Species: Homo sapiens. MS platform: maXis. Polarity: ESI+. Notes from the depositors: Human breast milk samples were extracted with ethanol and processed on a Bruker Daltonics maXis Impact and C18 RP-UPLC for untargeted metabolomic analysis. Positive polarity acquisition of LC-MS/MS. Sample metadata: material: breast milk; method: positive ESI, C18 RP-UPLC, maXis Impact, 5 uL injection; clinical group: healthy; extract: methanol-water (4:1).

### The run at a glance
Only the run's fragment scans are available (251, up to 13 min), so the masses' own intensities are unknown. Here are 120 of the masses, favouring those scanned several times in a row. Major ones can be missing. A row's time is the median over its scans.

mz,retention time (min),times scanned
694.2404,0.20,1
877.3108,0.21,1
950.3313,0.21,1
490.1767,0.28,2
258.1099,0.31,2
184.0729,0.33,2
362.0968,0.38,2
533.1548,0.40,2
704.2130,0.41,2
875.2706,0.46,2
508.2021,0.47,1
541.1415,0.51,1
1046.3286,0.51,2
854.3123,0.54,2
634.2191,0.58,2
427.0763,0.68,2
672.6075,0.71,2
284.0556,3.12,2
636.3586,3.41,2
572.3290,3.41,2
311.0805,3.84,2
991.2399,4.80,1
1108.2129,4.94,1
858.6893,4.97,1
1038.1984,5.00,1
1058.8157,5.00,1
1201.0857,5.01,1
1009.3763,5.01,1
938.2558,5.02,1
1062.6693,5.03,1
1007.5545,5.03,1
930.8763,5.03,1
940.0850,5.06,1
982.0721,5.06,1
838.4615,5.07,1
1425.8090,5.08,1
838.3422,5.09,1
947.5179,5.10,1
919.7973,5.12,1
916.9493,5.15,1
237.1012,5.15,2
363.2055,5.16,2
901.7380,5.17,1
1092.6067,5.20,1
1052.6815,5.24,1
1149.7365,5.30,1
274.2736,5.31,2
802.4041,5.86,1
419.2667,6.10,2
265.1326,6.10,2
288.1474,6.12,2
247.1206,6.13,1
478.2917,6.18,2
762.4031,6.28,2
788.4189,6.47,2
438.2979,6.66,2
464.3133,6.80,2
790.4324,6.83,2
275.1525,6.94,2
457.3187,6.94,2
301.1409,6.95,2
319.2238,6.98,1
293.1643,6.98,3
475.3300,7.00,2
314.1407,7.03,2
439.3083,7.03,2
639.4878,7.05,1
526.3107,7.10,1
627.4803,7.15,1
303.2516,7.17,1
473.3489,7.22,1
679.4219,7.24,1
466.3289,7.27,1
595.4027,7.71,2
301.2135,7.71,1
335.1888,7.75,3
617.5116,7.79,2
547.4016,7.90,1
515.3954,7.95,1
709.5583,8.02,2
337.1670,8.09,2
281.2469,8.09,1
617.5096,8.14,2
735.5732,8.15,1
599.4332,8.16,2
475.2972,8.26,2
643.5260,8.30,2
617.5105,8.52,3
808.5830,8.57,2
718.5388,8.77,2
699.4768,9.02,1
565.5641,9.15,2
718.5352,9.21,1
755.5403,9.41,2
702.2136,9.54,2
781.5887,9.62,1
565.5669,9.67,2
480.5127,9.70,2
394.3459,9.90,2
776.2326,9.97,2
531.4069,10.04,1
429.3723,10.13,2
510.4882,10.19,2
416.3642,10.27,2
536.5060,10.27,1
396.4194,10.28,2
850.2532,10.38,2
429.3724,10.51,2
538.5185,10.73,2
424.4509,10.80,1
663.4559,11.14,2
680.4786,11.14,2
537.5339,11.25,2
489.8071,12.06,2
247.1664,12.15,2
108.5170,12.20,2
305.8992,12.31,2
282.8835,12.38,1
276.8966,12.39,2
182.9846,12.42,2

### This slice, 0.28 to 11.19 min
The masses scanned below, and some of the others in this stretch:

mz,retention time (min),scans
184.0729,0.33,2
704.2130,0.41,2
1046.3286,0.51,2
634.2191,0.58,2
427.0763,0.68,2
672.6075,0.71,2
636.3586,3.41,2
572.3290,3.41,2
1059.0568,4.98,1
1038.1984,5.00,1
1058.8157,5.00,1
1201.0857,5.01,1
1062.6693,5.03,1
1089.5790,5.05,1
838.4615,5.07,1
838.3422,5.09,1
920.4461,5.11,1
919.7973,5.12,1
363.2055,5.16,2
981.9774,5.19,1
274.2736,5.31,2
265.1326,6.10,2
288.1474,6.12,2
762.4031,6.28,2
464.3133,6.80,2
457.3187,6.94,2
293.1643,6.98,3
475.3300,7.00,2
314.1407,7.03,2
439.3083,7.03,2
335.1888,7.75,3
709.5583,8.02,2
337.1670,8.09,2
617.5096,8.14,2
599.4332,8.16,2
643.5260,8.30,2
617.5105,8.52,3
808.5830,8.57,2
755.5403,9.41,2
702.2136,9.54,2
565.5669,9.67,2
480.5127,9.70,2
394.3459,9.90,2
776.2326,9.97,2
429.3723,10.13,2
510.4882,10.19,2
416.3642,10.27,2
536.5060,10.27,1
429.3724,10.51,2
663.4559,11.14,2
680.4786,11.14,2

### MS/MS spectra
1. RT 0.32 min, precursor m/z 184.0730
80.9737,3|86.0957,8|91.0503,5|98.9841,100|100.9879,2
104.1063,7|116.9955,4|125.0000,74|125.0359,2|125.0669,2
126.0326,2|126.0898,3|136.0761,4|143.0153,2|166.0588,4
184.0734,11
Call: Formula C5H14NO4P, ion [M+H]+. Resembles Phosphocholine (C[N+](C)(C)CCOP(=O)([O-])O) but not peak for peak; possibly an isomer. Compound class: Organonitrogen compounds.
Peak assignments:
  m/z 80.9737 H2O3P+
  m/z 86.0957 C5H12N+ (loss of H3PO4)
  m/z 98.9841 H4O4P+ (loss of C5H11N)
  m/z 104.1063 C5H14NO+ (loss of HPO3)
  m/z 125.0000 C2H6O4P+ (loss of C3H9N)
  m/z 184.0734 C5H15NO4P+ (precursor)

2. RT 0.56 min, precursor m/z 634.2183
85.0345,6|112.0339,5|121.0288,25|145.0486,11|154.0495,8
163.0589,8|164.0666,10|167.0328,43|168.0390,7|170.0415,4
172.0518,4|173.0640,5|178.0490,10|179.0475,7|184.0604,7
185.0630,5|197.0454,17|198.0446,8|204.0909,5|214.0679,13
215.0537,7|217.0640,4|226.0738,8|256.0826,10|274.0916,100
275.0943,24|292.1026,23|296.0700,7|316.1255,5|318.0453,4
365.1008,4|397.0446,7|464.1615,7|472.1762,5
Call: [M+H]+ of C23H39NO19: Glycan 3'-Sialyllactose, CC(=O)NC1C(O)CC(OC2C(O)C(CO)OC(OC3C(CO)OC(O)C(O)C3O)C2O)(C(=O)O)OC1C(O)C(O)CO, or an isomer much like it.
Ranked candidates for C23H39NO19 [M+H]+:
  Glycan 3'-Sialyllactose, CC(=O)NC1C(O)CC(OC2C(O)C(CO)OC(OC3C(CO)OC(O)C(O)C3O)C2O)(C(=O)O)OC1C(O)C(O)CO: 48%
  3'-Sialyllactose, CC(=O)NC1C(O)CC(OC2C(O)C(CO)OC(OC(C(O)CO)C(O)C(O)C=O)C2O)(C(=O)O)OC1C(O)C(O)CO: 14%
  Glycan 6'-Sialyllactose, CC(=O)NC1C(O)CC(OCC2OC(OC3C(CO)OC(O)C(O)C3O)C(O)C(O)C2O)(C(=O)O)OC1C(O)C(O)CO: 12%
  CC(=O)NC1C(O)CC(OCC2OC(OC(C(O)CO)C(O)C(O)C=O)C(O)C(O)C2O)(C(=O)O)OC1C(O)C(O)CO: 10%
  CC(=O)NC1C(O)CC(OC2C(O)C(CO)OC(OC3C(O)C(O)OC(CO)C3O)C2O)(C(=O)O)OC1C(O)C(O)CO: 3%
  none of these: 13%
Peak assignments:
  m/z 121.0288 C7H5O2+
  m/z 145.0486 C6H9O4+
  m/z 154.0495 C7H8NO3+
  m/z 163.0589 C6H11O5+
  m/z 167.0328 C8H7O4+
  m/z 178.0490 C9H8NO3+
  m/z 184.0604 C8H10NO4+
  m/z 215.0537 C9H11O6+
  m/z 217.0640 C16H9O+
  m/z 274.0916 C11H16NO7+
  m/z 292.1026 C11H18NO8+
  m/z 318.0453 C11H12NO10+
  m/z 464.1615 C15H30NO15+

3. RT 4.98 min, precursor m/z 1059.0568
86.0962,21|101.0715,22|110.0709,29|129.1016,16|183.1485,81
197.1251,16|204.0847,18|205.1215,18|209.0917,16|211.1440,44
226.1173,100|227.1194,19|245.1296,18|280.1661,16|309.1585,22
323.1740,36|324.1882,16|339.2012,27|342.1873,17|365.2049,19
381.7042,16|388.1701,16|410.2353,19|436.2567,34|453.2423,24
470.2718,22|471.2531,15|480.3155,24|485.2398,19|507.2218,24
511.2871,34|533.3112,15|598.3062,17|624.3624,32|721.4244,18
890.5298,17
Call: Low-mass fragments fit 110.0709 C5H8N3+, 101.0715 C4H9N2O+, 86.0962 C5H12N+. Possible markers: 110.0709 (histidine immonium), 86.0962 (leucine or isoleucine immonium).

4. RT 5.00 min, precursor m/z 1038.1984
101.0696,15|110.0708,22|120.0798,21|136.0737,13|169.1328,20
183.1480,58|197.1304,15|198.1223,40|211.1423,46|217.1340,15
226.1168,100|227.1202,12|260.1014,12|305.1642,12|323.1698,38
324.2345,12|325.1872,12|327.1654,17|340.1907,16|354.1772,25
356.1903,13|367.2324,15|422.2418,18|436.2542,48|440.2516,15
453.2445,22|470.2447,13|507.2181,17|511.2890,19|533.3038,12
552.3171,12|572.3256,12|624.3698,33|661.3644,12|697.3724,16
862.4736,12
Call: Low-mass fragments fit 120.0798 C8H10N+, 110.0708 C5H8N3+. Possible markers: 120.0798 (phenylalanine immonium), 110.0708 (histidine immonium).

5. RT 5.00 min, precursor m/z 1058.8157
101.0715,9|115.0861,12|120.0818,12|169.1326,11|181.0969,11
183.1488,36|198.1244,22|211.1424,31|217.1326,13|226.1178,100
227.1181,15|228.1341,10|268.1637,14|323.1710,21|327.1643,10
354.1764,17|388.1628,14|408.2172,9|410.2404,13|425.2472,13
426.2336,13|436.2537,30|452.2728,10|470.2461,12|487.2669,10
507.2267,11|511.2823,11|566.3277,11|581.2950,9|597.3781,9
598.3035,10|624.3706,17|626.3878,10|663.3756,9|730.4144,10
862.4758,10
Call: Low-mass fragments fit 115.0861 C5H11N2O+, 101.0715 C4H9N2O+.

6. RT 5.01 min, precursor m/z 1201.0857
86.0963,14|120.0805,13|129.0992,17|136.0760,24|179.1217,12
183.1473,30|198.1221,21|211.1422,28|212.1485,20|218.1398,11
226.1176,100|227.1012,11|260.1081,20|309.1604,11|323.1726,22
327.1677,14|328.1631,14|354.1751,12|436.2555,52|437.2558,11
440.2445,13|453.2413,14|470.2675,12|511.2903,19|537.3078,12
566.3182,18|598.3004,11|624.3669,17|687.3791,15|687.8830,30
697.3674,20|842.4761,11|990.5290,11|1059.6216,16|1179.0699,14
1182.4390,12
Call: Low-mass fragments fit 136.0760 C8H10NO+, 120.0805 C8H10N+, 86.0963 C5H12N+. Possible markers: 136.0760 (tyrosine immonium).

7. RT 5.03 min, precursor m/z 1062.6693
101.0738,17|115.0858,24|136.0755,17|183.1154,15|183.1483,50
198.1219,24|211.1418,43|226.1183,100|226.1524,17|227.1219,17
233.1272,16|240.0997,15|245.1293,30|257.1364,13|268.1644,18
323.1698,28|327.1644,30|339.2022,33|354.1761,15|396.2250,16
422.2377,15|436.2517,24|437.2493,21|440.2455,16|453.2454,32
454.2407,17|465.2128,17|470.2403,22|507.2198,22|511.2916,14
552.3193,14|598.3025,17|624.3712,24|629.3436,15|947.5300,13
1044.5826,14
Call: Low-mass fragments fit 136.0755 C8H10NO+, 115.0858 C5H11N2O+. Possible markers: 136.0755 (tyrosine immonium).

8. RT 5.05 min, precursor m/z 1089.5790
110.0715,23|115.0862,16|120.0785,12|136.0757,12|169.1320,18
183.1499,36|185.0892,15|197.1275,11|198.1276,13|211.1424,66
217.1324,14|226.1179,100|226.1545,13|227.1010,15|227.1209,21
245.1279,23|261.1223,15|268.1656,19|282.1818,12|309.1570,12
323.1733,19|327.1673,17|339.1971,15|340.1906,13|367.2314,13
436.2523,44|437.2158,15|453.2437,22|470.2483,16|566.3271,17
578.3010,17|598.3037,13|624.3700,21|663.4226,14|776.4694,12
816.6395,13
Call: Low-mass fragments fit 136.0757 C8H10NO+, 115.0862 C5H11N2O+.

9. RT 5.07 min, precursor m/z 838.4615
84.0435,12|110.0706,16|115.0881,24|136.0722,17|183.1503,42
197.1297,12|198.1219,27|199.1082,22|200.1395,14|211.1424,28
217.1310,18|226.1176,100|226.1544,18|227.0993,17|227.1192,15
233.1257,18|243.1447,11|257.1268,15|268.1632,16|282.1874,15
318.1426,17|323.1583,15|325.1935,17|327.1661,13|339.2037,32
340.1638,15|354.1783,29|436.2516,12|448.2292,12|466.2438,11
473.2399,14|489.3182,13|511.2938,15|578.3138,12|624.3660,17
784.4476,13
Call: Low-mass fragments fit 110.0706 C5H8N3+, 84.0435 C4H6NO+. Possible markers: 110.0706 (histidine immonium).

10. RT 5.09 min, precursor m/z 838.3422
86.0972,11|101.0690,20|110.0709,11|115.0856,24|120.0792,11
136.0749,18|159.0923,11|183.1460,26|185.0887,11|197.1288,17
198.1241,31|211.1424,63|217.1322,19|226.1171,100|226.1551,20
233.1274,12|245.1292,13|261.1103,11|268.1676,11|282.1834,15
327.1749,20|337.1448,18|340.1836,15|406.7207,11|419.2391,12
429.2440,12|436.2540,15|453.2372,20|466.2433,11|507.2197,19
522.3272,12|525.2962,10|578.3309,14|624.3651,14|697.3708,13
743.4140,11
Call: Low-mass fragments fit 115.0856 C5H11N2O+, 110.0709 C5H8N3+.

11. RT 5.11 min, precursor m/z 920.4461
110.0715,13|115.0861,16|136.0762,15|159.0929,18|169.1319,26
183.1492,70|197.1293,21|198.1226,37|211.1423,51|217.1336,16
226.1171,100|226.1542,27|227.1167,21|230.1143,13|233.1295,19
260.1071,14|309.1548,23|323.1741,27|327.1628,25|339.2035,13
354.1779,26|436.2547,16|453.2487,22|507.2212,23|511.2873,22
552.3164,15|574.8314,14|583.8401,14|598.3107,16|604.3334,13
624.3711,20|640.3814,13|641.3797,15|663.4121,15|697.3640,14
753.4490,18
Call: Low-mass fragments fit 115.0861 C5H11N2O+.

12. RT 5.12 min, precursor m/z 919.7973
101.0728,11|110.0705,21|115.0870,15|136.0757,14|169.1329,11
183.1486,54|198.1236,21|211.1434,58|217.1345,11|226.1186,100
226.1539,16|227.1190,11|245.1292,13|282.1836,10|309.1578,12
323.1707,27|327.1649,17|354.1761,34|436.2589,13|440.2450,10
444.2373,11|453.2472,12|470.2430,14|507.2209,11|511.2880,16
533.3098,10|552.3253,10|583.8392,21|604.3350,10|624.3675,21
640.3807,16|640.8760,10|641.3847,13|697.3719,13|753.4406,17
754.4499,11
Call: Low-mass fragments fit 136.0757 C8H10NO+, 115.0870 C5H11N2O+, 110.0705 C5H8N3+. Possible markers: 110.0705 (histidine immonium).

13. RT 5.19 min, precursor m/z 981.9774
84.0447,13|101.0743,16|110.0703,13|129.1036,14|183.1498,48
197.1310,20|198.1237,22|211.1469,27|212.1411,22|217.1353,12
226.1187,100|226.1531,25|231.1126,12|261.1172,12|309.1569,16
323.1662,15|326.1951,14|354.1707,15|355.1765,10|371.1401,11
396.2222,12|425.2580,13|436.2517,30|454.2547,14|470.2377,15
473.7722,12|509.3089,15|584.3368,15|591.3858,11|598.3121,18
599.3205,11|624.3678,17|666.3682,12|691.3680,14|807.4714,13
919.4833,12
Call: Low-mass fragments fit 110.0703 C5H8N3+, 84.0447 C4H6NO+.

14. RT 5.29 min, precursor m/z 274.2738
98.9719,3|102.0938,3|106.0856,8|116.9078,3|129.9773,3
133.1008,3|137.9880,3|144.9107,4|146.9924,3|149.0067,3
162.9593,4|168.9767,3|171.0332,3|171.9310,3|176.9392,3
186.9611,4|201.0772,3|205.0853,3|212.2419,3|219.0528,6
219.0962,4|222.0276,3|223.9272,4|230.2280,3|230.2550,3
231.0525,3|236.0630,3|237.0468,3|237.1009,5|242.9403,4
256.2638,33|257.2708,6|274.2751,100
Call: Composition C16H36NO2+; not identified further.
Ranked candidates for C16H32O2 [M+NH4]+:
  Palmitic acid, CCCCCCCCCCCCCCCC(=O)O: 28%
  none of these: 72%
Peak assignments:
  m/z 106.0856 C4H12NO2+
  m/z 256.2638 C16H34NO+ (loss of H2O)
  m/z 274.2751 C16H36NO2+ (precursor)

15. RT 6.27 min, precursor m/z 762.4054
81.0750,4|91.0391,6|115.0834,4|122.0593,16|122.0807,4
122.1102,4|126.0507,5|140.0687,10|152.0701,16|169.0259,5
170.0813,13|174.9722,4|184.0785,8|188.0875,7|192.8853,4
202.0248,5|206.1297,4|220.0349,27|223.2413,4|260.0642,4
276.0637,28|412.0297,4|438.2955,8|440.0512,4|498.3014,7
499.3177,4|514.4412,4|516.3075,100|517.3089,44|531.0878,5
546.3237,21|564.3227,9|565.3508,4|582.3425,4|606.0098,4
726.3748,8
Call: Low-mass fragments fit 170.0813 C8H12NO3+, 91.0391 C3H7O3+.

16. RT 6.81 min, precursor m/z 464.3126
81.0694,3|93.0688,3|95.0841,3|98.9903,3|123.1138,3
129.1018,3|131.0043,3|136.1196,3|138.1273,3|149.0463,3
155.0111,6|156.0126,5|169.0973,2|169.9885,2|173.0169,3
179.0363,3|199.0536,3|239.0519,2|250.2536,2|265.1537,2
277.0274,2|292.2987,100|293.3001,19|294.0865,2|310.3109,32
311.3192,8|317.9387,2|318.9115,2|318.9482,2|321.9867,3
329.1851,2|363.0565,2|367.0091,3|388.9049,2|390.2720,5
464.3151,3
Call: Ion C23H47NO6P+, likely [M+H]+ of C23H46NO6P; structure open. Likely class: Glycerophospholipids.
Ranked candidates for C23H46NO6P [M+H]+:
  CCCCCC=CCC=CCCCCCCCCNCCOP(=O)(O)OCC(O)CO (in silico): 14%
  none of these: 86%
Peak assignments:
  m/z 292.2987 C20H38N+
  m/z 310.3109 C20H40NO+
  m/z 464.3151 C23H47NO6P+ (precursor)

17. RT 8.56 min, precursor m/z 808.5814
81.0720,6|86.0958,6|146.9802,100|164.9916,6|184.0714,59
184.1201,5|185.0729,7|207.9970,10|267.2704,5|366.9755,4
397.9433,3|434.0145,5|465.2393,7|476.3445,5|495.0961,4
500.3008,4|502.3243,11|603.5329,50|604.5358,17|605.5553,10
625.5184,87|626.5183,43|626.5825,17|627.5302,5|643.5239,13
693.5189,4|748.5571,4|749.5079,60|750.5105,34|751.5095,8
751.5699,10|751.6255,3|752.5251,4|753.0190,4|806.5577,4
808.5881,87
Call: C44H84NO8P, [M+Na]+: PC 36:2 or an isomer (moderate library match). Compound class: phosphatidylcholine.
Peak assignments:
  m/z 86.0958 C5H12N+
  m/z 749.5079 C41H75NaO8P+ (loss of C3H9N)
  m/z 808.5881 C44H84NNaO8P+ (precursor)

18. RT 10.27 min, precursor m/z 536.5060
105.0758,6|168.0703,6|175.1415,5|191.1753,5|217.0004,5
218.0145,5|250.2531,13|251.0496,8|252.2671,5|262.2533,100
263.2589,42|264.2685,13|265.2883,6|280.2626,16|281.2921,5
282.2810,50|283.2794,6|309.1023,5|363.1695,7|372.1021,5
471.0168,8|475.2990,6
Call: Tentatively the lipid Cer 34:2;O2 (C34H65NO3, [M+H]+).
Peak assignments:
  m/z 250.2531 C17H32N+
  m/z 252.2671 C17H34N+
  m/z 262.2533 C18H32N+
  m/z 264.2685 C18H34N+
  m/z 265.2883 C19H37+
  m/z 280.2626 C18H34NO+

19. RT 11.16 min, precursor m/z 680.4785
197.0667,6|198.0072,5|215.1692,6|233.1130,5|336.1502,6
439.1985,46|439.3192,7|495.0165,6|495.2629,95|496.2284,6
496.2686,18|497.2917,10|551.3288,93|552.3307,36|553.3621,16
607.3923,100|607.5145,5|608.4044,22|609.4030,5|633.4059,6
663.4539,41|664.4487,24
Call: Composition C42H67NO4P+; not identified further. Likely class: Organic phosphoric acids and derivatives.
Peak assignments:
  m/z 495.2629 C30H40O4P+
  m/z 551.3288 C34H48O4P+
  m/z 607.3923 C38H56O4P+ (loss of C4H11N)
  m/z 609.4030 C38H58O4P+ (loss of C4H9N)
  m/z 663.4539 C42H64O4P+ (loss of NH3)
  m/z 664.4487 C41H63NO4P+ (loss of CH4)

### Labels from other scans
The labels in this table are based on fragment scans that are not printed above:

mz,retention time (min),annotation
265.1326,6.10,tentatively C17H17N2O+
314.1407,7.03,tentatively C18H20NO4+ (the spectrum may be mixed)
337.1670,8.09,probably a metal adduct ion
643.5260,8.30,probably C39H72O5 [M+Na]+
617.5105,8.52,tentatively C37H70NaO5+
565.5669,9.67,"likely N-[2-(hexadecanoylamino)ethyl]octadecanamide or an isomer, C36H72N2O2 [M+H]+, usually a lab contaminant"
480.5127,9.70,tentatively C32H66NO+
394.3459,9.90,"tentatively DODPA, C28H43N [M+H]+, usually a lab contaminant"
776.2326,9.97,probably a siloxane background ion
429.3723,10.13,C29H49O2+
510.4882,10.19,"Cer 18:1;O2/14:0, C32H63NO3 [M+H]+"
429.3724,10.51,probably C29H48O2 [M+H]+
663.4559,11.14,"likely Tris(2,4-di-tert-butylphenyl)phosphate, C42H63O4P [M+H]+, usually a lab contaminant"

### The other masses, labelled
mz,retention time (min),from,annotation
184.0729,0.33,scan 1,"tentatively Phosphocholine or an isomer, C5H14NO4P [M+H]+"
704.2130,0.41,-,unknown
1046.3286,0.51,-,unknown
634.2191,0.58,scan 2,"Glycan 3'-Sialyllactose or an isomer, C23H39NO19 [M+H]+"
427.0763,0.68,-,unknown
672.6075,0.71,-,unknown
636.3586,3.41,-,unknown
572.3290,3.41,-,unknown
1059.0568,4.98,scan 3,unknown
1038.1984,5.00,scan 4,unknown
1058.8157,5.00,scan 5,unknown
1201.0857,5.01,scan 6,unknown
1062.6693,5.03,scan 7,unknown
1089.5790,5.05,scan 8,unknown
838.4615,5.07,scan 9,unknown
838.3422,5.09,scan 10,unknown
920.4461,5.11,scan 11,unknown
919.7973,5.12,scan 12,unknown
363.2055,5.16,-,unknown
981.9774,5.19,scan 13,unknown
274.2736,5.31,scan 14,C16H36NO2+
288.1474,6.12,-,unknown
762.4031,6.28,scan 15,unknown
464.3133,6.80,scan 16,probably C23H46NO6P [M+H]+
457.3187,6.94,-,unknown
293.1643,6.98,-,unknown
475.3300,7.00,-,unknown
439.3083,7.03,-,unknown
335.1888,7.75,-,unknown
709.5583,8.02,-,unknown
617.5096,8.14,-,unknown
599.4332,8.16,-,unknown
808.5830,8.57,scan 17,"tentatively PC 36:2 or an isomer, C44H84NO8P [M+Na]+"
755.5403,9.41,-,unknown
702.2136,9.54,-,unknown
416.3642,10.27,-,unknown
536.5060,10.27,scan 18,"tentatively Cer 34:2;O2, C34H65NO3 [M+H]+"
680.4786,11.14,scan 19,C42H67NO4P+